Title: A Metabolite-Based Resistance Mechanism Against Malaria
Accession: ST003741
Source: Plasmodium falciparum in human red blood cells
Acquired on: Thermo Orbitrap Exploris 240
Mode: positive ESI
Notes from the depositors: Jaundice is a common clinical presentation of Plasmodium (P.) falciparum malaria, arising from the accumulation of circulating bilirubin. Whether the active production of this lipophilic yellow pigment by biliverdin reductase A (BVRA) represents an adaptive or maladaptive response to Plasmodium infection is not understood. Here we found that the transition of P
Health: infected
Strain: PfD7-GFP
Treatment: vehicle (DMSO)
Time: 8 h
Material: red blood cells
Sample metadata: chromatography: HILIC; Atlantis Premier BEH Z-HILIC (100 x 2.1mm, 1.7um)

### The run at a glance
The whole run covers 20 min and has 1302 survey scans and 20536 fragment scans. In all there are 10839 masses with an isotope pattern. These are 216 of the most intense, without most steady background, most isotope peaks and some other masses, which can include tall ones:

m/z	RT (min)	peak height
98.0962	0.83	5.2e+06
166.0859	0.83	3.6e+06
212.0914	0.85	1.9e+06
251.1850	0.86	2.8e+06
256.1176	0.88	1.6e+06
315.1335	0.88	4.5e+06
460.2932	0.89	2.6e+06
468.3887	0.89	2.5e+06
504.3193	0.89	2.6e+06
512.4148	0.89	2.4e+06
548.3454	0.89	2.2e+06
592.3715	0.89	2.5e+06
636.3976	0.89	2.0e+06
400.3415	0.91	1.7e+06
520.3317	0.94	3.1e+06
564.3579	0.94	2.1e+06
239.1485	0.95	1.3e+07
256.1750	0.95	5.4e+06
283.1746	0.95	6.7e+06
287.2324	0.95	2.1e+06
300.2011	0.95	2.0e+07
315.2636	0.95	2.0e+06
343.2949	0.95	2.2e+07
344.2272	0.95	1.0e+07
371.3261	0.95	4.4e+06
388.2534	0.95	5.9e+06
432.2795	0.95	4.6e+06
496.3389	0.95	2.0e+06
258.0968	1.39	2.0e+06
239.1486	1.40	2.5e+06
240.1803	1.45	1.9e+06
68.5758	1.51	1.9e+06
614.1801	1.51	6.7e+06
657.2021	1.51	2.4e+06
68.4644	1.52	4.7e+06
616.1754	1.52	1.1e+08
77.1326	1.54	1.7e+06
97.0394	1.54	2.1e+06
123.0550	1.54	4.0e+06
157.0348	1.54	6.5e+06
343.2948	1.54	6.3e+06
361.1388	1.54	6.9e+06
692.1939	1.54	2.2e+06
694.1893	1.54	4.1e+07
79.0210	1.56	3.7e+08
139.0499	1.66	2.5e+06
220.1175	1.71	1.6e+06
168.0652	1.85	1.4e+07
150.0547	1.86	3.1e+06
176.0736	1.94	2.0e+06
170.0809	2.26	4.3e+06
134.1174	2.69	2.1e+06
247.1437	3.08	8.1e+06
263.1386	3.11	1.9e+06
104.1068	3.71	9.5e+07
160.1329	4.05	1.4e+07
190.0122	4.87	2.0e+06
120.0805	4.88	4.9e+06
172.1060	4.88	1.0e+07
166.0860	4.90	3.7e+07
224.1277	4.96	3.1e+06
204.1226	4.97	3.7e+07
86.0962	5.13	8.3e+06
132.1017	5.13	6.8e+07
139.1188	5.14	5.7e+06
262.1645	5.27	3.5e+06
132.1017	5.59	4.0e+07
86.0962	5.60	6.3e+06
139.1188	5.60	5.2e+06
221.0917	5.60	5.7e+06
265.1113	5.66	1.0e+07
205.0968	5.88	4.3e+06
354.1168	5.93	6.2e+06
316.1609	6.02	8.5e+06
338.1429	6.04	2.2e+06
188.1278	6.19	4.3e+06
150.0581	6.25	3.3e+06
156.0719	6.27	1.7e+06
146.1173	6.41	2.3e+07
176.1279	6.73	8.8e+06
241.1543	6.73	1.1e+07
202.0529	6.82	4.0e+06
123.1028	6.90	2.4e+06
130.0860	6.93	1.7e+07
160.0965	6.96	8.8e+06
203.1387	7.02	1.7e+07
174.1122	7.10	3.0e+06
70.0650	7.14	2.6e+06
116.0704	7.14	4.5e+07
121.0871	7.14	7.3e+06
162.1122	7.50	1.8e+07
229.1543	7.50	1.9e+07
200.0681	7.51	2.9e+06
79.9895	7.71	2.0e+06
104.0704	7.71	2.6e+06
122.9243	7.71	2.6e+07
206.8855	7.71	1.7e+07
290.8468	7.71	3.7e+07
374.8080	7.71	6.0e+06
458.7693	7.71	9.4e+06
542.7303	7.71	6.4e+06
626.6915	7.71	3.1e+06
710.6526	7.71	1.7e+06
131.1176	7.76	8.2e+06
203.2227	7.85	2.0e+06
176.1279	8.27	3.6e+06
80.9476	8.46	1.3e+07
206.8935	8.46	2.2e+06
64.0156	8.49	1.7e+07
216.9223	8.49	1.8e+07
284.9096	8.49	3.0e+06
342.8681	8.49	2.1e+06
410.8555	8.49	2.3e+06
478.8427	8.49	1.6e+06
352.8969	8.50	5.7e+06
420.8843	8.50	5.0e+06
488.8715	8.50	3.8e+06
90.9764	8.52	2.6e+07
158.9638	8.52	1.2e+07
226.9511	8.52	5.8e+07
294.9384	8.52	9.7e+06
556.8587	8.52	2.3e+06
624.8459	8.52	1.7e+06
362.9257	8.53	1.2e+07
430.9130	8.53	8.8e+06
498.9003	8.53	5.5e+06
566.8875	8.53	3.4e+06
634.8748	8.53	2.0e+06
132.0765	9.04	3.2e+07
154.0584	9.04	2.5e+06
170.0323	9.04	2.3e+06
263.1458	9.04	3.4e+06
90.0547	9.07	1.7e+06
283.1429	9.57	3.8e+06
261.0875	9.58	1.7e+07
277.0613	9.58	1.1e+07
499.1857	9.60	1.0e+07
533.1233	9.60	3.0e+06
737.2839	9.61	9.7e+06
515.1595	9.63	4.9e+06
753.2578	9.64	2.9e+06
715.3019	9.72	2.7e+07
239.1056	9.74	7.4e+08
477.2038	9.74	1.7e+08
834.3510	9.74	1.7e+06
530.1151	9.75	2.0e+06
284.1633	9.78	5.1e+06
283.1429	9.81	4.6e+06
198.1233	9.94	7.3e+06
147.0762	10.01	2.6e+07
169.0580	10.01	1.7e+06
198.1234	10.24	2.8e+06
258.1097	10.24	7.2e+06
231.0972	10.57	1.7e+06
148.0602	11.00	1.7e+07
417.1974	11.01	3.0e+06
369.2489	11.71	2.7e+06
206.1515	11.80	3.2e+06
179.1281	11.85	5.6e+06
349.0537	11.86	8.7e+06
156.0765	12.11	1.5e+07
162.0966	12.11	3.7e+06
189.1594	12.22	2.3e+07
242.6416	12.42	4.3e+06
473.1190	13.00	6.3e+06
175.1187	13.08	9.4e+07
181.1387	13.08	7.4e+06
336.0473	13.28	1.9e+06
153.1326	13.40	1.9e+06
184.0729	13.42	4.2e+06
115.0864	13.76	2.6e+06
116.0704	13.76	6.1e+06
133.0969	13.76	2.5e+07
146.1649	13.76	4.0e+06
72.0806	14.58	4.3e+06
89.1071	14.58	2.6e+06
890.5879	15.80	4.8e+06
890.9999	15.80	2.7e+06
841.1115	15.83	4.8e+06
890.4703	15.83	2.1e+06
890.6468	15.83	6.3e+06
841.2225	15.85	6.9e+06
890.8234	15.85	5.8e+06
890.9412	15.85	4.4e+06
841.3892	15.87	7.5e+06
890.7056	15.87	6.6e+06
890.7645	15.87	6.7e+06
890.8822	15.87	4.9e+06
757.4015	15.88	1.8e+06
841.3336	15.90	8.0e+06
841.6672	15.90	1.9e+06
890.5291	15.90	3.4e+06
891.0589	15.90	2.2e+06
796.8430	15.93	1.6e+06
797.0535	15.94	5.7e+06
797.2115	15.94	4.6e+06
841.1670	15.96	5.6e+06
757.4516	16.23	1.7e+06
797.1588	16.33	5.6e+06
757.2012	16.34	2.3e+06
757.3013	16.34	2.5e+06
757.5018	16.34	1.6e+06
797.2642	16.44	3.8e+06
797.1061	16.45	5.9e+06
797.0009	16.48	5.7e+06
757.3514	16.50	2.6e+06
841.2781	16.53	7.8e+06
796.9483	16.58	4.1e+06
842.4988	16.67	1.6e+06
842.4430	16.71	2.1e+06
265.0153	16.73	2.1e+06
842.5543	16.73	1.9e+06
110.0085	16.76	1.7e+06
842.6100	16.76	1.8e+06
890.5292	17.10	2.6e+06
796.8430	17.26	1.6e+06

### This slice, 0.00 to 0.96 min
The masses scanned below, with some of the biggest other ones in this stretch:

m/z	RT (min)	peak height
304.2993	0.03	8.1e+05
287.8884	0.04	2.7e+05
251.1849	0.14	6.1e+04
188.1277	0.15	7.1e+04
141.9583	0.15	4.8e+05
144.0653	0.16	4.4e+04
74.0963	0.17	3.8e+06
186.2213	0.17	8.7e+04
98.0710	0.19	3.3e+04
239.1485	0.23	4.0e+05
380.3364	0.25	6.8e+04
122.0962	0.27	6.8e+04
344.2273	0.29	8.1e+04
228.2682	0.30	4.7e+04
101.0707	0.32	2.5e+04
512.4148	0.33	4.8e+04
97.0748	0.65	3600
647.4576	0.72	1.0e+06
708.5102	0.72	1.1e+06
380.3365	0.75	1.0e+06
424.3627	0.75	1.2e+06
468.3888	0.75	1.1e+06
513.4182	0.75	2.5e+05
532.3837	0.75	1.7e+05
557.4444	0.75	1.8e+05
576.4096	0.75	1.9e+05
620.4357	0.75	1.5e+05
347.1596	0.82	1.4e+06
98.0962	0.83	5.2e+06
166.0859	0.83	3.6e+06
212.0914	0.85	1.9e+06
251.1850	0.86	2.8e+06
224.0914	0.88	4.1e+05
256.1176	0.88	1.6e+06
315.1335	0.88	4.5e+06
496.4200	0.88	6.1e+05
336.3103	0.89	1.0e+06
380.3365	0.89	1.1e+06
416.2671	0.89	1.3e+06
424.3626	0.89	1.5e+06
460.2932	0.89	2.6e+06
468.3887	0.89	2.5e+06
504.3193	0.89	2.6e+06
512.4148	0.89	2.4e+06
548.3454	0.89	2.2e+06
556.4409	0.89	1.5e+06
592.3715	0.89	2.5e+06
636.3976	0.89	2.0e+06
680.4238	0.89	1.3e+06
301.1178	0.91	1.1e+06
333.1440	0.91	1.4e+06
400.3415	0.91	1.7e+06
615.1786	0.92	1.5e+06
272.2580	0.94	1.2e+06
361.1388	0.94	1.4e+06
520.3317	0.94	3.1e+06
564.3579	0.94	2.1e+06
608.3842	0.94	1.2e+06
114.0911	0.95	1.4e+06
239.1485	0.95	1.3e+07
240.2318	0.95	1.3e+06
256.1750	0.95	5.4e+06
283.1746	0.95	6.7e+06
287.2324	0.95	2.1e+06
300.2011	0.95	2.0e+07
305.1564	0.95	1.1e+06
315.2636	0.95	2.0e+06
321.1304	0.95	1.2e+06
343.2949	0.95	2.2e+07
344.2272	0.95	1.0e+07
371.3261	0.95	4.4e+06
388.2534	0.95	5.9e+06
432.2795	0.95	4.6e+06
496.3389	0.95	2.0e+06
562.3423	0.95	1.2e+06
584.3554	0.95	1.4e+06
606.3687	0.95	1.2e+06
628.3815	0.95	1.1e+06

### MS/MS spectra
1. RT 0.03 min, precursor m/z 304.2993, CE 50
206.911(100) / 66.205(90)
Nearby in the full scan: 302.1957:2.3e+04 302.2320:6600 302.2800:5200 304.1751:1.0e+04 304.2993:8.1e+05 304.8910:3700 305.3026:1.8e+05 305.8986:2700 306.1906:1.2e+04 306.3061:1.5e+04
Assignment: The ion is C21H38N+. This scan alone may not settle the call. Much of the strong signal is not assigned to this ion.

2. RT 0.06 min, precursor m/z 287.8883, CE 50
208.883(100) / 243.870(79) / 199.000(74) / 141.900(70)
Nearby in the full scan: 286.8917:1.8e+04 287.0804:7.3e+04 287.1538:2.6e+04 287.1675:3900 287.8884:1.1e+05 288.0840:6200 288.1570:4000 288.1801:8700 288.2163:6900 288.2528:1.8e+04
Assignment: Reads as inorganic or metal-containing ion. (p = 0.65)

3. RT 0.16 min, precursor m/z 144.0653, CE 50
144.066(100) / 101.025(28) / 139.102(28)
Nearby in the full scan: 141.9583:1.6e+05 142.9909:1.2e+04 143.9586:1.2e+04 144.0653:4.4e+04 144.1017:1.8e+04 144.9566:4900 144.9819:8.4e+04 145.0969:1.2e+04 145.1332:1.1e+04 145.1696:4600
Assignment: The ion is C6H10NO3+. This scan alone may not settle the call.

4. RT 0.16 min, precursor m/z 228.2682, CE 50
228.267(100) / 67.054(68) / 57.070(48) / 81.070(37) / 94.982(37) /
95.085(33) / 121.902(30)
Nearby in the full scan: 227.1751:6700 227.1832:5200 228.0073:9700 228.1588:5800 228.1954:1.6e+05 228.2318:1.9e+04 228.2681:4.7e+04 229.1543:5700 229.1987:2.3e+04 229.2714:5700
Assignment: The ion is C15H34N+. The spectrum may be mixed.

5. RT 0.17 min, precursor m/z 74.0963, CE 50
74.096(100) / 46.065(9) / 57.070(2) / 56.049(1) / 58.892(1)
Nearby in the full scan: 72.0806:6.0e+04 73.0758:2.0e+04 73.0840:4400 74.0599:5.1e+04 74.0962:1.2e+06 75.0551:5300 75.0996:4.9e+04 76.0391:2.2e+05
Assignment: The ion is C4H12N+. Possibly formed in the source. (p = 1.00).
Peaks:
  m/z 46.065 C2H8N+ (C2H4 lost)
  m/z 57.070 C4H9+ (NH3 lost)
  m/z 74.096 C4H12N+ (precursor)

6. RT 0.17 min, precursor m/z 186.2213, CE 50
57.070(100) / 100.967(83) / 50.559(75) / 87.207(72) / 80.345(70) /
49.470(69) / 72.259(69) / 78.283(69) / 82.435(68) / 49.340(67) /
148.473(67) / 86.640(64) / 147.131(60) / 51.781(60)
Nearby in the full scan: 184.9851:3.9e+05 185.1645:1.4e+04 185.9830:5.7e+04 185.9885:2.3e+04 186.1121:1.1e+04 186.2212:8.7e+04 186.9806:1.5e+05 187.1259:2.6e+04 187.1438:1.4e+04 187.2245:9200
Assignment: The ion is C12H28N+. Much of the strong signal is not assigned to this ion. The spectrum may be mixed.

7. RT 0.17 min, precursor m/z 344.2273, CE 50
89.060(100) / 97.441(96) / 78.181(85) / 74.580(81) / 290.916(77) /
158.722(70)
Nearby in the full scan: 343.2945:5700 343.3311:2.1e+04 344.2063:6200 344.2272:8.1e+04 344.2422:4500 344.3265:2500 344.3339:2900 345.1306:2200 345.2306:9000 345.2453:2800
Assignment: Ion formula probably C14H34NO8+. This scan alone may not settle the call. Much of the strong signal is not assigned to this ion.

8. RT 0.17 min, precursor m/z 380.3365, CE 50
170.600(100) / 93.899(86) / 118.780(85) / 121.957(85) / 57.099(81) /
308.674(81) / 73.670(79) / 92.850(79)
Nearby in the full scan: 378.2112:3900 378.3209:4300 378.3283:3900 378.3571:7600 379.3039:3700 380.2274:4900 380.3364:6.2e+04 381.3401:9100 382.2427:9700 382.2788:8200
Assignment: Ion formula probably C20H46NO5+. This scan alone may not settle the call. Much of the strong signal is not assigned to this ion.

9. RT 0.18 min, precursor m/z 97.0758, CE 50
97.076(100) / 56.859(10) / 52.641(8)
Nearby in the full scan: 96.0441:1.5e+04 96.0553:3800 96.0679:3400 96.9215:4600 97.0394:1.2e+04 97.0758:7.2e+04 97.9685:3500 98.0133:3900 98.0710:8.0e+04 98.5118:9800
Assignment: Ion formula probably C5H9N2+. This scan alone may not settle the call.

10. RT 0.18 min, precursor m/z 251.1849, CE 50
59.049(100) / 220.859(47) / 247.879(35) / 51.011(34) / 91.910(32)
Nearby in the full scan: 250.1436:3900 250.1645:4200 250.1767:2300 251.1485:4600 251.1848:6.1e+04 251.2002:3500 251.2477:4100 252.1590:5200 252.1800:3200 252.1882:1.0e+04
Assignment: The ion is C12H27O5+. This scan alone may not settle the call. Much of the strong signal is not assigned to this ion.

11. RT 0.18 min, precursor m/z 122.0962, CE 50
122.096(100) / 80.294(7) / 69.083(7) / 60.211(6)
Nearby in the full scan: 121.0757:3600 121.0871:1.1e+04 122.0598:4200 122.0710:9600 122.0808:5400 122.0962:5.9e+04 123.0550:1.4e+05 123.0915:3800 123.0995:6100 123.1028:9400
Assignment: Ion formula probably C8H12N+. Another ion of the same compound would help confirm this.

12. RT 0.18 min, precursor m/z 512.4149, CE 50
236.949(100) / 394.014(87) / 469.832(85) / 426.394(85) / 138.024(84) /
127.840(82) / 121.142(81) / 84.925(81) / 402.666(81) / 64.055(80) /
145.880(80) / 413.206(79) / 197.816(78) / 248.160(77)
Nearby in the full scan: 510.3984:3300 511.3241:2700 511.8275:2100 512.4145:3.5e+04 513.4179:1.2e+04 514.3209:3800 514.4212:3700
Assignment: Ion formula probably C26H58NO8+. This scan alone may not settle the call. Much of the strong signal is not assigned to this ion.

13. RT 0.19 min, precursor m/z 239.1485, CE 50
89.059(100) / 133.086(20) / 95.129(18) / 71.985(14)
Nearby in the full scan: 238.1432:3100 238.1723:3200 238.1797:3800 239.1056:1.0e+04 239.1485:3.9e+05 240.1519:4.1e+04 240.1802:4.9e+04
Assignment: [M+H]+ of C10H22O6; best candidate, uncertain: pentaethylene glycol, OCCOCCOCCOCCOCCO. (p = 0.60). Class: Organooxygen compounds.
Chance of each structure for C10H22O6 [M+H]+:
  0.60 pentaethylene glycol, OCCOCCOCCOCCOCCO
  0.40 something else
Peaks:
  m/z 89.059 C4H9O2+
  m/z 133.086 C6H13O3+

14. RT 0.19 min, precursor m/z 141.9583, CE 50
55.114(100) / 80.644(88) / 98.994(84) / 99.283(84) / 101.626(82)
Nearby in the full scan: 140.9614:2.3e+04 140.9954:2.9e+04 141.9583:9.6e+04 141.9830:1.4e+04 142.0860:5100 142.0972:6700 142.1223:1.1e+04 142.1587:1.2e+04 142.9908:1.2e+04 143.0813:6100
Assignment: Reads as inorganic or metal-containing ion. This scan alone may not settle the call. (p = 0.78)

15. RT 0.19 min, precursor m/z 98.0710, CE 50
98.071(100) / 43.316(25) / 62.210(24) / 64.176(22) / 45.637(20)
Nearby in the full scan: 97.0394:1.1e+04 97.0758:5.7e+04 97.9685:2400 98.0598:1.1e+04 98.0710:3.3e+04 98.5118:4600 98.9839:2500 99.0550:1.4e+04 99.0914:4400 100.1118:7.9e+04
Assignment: The ion is C4H8N3+. This scan alone may not settle the call.

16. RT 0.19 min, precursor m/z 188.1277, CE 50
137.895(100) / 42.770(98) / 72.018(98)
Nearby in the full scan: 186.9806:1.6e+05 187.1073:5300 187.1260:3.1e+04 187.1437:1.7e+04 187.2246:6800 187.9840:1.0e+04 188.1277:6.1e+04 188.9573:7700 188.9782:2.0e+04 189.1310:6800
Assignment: Ion formula probably C9H18NO3+. This scan alone may not settle the call. Much of the strong signal is not assigned to this ion.

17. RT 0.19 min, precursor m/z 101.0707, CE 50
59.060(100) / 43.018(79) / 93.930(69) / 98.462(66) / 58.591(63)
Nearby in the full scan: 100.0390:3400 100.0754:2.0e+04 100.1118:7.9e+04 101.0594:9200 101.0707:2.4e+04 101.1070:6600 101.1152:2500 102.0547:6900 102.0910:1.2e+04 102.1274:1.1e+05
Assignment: Ion formula probably C4H9N2O+. Much of the strong signal is not assigned to this ion.

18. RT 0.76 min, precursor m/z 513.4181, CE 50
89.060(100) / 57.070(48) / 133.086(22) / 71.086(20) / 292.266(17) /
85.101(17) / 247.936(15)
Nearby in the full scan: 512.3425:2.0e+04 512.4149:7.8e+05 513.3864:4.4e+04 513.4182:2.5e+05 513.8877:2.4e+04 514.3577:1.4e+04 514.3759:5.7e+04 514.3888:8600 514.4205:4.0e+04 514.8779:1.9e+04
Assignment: Ion formula probably C26H58NO8+. What was isolated is the M+1 isotope of that ion. (p = 0.89)

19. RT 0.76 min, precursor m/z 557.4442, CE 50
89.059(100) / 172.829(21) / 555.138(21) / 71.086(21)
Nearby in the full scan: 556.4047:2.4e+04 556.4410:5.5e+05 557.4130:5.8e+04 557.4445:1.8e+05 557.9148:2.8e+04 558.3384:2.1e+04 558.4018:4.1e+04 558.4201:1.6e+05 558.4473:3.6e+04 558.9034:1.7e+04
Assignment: Likely formula C28H58O9 ([M+NH4]+, ion C28H62NO9+). (p = 0.80) Class: Organooxygen compounds. What was isolated is the M+1 isotope of that ion.

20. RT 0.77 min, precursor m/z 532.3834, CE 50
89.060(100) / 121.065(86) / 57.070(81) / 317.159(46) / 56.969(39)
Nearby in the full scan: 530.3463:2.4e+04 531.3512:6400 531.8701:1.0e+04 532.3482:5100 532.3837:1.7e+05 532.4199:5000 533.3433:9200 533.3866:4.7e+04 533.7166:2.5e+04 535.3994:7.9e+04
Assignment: Likely formula C28H50O8 ([M+NH4]+, ion C28H54NO8+). (p = 0.81).
Chance of each structure for C28H50O8 [M+NH4]+:
  0.48 CC(C)(C)CC(C)(C)c1ccc(OCCOCCOCCOCCOCCOCCOCCO)cc1
  0.52 something else
Peaks:
  m/z 57.070 C4H9+
  m/z 121.065 C8H9O+
  m/z 317.159 C15H25O7+

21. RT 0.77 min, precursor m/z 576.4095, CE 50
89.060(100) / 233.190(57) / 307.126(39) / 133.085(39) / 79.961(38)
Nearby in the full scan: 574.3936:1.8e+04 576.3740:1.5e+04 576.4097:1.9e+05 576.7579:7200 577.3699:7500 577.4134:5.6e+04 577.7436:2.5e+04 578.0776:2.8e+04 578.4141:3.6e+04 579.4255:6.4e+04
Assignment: Ion formula probably C30H58NO9+. (p = 0.67).
Peaks:
  m/z 89.060 C4H9O2+
  m/z 133.085 C6H13O3+
  m/z 233.190 C16H25O+

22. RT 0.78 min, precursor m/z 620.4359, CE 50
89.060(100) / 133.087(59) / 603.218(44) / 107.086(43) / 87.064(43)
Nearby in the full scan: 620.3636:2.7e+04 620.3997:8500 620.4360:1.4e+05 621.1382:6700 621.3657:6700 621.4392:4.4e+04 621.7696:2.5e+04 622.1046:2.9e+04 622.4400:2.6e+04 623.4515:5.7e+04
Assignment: Ion formula probably C32H62NO10+.

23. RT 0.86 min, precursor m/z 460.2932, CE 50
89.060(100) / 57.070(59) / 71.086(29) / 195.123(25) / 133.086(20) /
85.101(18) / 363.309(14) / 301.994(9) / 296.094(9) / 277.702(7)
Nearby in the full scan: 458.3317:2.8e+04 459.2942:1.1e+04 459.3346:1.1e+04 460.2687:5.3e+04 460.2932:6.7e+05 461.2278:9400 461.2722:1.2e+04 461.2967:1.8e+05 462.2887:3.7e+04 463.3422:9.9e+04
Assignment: [M+NH4]+ of C20H42O8S; a weak lead is CCCCCCCCCCCCOCCOCCOCCOCCOS(=O)(=O)O or something close to it. (p = 0.67). Class: Organic sulfuric acids and derivatives.
Peaks:
  m/z 57.070 C4H9+
  m/z 71.086 C5H11+
  m/z 85.101 C6H13+
  m/z 89.060 C4H9O2+
  m/z 133.086 C6H13O3+
  m/z 195.123 C8H19O5+
  m/z 363.309 C20H43O5+ (H3NO3S lost)

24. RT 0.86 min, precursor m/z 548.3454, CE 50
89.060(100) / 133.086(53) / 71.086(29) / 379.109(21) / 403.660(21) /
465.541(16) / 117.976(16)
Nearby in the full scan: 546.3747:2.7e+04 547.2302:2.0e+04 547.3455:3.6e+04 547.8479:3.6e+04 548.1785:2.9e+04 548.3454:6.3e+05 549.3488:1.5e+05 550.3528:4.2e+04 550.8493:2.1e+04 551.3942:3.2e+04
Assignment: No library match. No confident formula. Low-mass fragments fit 133.086 C6H13O3+, 89.060 C4H9O2+. Commonly read as 133.086 (polyethylene glycol unit), 89.060 (polyethylene glycol unit), though other structures fit.

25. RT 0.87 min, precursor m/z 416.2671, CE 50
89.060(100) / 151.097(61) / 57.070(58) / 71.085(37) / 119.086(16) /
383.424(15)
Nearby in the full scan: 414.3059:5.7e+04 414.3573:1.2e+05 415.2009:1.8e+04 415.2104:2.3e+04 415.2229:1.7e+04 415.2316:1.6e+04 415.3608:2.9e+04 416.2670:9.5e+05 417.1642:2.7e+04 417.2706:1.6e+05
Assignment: [M+NH4]+ of C18H38O7S; a weak lead is 2-[2-(2-dodecoxyethoxy)ethoxy]ethyl hydrogen sulfate, CCCCCCCCCCCCOCCOCCOCCOS(=O)(=O)O or something close to it. (p = 0.63). Class: Organic sulfuric acids and derivatives.
Peaks:
  m/z 57.070 C4H9+
  m/z 71.085 C5H11+
  m/z 89.060 C4H9O2+
  m/z 119.086 C9H11+
  m/z 151.097 C6H15O4+

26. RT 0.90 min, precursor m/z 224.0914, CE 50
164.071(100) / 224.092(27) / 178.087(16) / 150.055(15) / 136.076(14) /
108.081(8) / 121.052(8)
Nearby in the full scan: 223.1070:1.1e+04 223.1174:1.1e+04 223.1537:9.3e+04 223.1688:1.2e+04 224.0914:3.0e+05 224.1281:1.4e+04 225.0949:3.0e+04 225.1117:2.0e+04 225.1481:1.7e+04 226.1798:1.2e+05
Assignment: The ion is C11H14NO4+. (p = 0.99).
Peaks:
  m/z 108.081 C7H10N+
  m/z 136.076 C8H10NO+ (C3H4O3 lost)
  m/z 150.055 C8H8NO2+ (C3H6O2 lost)
  m/z 164.071 C9H10NO2+ (C2H4O2 lost)
  m/z 224.092 C11H14NO4+ (precursor)

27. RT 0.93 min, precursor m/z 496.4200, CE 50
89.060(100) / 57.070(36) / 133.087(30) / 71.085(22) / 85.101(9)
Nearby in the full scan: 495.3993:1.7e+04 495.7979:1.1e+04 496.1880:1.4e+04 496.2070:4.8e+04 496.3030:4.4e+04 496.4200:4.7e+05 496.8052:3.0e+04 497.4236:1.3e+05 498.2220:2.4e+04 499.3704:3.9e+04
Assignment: [M+NH4]+ of C26H54O7; a weak lead is 3,6,9,12,15,18-Hexaoxadotriacontan-1-ol, CCCCCCCCCCCCCCOCCOCCOCCOCCOCCOCCO or something close to it. (p = 0.58).
Peaks:
  m/z 57.070 C4H9+
  m/z 71.085 C5H11+
  m/z 85.101 C6H13+

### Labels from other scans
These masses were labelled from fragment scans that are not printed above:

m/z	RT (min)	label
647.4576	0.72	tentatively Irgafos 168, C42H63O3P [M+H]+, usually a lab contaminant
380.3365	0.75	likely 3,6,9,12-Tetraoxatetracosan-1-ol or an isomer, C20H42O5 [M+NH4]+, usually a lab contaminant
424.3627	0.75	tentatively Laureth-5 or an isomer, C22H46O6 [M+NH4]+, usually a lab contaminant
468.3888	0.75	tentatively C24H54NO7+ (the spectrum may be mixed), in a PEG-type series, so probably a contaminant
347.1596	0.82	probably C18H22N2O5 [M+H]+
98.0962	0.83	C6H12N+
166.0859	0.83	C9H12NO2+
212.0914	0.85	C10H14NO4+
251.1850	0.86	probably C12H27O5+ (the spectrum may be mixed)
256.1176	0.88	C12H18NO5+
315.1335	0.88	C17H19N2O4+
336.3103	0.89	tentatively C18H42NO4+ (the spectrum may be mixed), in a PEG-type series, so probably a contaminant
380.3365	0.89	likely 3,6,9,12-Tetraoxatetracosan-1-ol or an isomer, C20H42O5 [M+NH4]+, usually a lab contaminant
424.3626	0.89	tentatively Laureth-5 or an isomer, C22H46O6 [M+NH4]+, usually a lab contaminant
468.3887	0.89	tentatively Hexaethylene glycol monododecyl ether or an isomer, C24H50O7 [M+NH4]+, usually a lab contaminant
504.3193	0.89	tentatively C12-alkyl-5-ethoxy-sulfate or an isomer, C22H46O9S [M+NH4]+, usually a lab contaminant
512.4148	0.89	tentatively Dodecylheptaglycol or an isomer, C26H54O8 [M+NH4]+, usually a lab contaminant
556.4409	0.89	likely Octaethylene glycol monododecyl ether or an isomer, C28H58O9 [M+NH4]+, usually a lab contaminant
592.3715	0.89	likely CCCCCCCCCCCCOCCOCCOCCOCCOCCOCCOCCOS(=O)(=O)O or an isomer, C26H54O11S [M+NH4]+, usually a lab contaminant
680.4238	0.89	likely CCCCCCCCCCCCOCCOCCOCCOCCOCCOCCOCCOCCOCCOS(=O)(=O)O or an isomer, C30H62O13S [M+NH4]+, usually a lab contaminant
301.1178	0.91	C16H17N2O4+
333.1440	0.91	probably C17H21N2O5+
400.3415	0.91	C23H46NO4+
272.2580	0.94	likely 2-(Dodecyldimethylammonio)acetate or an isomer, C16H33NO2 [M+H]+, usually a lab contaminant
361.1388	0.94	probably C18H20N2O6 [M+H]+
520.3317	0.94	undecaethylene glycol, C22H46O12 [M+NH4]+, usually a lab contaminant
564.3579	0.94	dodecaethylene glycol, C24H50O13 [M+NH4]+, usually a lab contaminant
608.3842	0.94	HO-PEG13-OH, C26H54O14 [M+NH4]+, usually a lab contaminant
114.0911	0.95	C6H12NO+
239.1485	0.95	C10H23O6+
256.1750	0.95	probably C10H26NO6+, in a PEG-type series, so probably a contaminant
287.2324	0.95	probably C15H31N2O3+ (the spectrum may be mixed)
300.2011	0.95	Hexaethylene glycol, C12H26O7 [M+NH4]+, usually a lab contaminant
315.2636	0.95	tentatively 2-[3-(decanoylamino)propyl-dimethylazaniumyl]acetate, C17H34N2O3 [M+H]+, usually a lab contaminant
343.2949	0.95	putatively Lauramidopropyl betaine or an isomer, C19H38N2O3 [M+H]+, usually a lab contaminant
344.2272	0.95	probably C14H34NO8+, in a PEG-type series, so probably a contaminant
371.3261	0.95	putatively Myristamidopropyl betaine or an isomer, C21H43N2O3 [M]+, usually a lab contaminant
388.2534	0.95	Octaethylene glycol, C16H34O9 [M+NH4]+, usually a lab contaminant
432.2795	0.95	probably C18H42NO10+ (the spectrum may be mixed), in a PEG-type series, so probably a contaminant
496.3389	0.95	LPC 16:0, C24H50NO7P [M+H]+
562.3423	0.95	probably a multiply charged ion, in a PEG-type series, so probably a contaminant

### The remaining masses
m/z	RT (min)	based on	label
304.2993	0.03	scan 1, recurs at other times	probably C21H38N+ (the spectrum may be mixed) (perhaps background, or a peak's tail)
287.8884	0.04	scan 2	probably an inorganic or metal-containing ion
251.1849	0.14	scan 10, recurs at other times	probably C12H27O5+ (the spectrum may be mixed) (perhaps background, or a peak's tail)
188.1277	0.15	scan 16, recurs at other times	tentatively C9H18NO3+ (the spectrum may be mixed) (perhaps background, or a peak's tail)
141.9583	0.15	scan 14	probably an inorganic or metal-containing ion
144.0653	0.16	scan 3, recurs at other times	probably C6H10NO3+ (perhaps background, or a peak's tail)
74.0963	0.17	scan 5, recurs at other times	C4H12N+ (perhaps background, or a peak's tail)
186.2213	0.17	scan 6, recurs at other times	probably C12H28N+ (the spectrum may be mixed) (perhaps background, or a peak's tail)
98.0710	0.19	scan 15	probably C4H8N3+
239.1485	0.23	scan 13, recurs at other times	tentatively pentaethylene glycol, C10H22O6 [M+H]+, usually a lab contaminant (perhaps background, or a peak's tail)
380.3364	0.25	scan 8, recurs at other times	tentatively C20H46NO5+ (the spectrum may be mixed) (perhaps background, or a peak's tail)
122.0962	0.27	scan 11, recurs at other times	tentatively C8H12N+ (perhaps background, or a peak's tail)
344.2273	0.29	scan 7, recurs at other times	tentatively C14H34NO8+ (the spectrum may be mixed) (perhaps background, or a peak's tail)
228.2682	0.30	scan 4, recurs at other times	probably C15H34N+ (the spectrum may be mixed) (perhaps background, or a peak's tail)
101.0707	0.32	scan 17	tentatively C4H9N2O+ (the spectrum may be mixed)
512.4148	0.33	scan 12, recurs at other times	tentatively C26H58NO8+ (the spectrum may be mixed) (perhaps background, or a peak's tail)
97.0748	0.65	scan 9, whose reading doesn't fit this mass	no label
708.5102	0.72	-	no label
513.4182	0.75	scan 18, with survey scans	probably an isotope peak of 512.4149
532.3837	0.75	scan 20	probably C28H50O8 [M+NH4]+
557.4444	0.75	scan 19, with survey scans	probably an isotope peak of 556.4410
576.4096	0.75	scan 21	tentatively C30H58NO9+
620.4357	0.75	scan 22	tentatively C32H62NO10+
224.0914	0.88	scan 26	C11H14NO4+
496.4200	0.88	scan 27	tentatively 3,6,9,12,15,18-Hexaoxadotriacontan-1-ol or an isomer, C26H54O7 [M+NH4]+, usually a lab contaminant
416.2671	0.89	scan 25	tentatively 2-[2-(2-dodecoxyethoxy)ethoxy]ethyl hydrogen sulfate or an isomer, C18H38O7S [M+NH4]+, usually a lab contaminant
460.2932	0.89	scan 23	tentatively CCCCCCCCCCCCOCCOCCOCCOCCOS(=O)(=O)O or an isomer, C20H42O8S [M+NH4]+, usually a lab contaminant
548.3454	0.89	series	probably a PEG-type polymer or detergent, in a series 44.026 Da apart in neutral mass
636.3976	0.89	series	probably a PEG-type polymer or detergent, in a series 44.026 Da apart in neutral mass
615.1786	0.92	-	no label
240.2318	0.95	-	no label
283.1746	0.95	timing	probably [M+H]+ of the molecule that gives 300.2011 (Hexaethylene glycol), usually a lab contaminant
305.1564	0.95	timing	probably [M+Na]+ of the molecule that gives 300.2011 (Hexaethylene glycol), usually a lab contaminant
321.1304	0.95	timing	probably [M+K]+ of the molecule that gives 300.2011 (Hexaethylene glycol), usually a lab contaminant
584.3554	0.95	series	probably a PEG-type polymer or detergent, in a series 44.026 Da apart in neutral mass
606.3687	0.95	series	probably a PEG-type polymer or detergent, in a series 44.026 Da apart in neutral mass
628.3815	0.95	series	probably a PEG-type polymer or detergent, in a series 44.026 Da apart in neutral mass

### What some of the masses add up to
- At 0.95 min, 4 masses probably come from one molecule, Hexaethylene glycol (C12H26O7), usually a lab contaminant: 300.2011 [M+NH4]+, 283.1746 [M+H]+, 305.1564 [M+Na]+ and 321.1304 [M+K]+.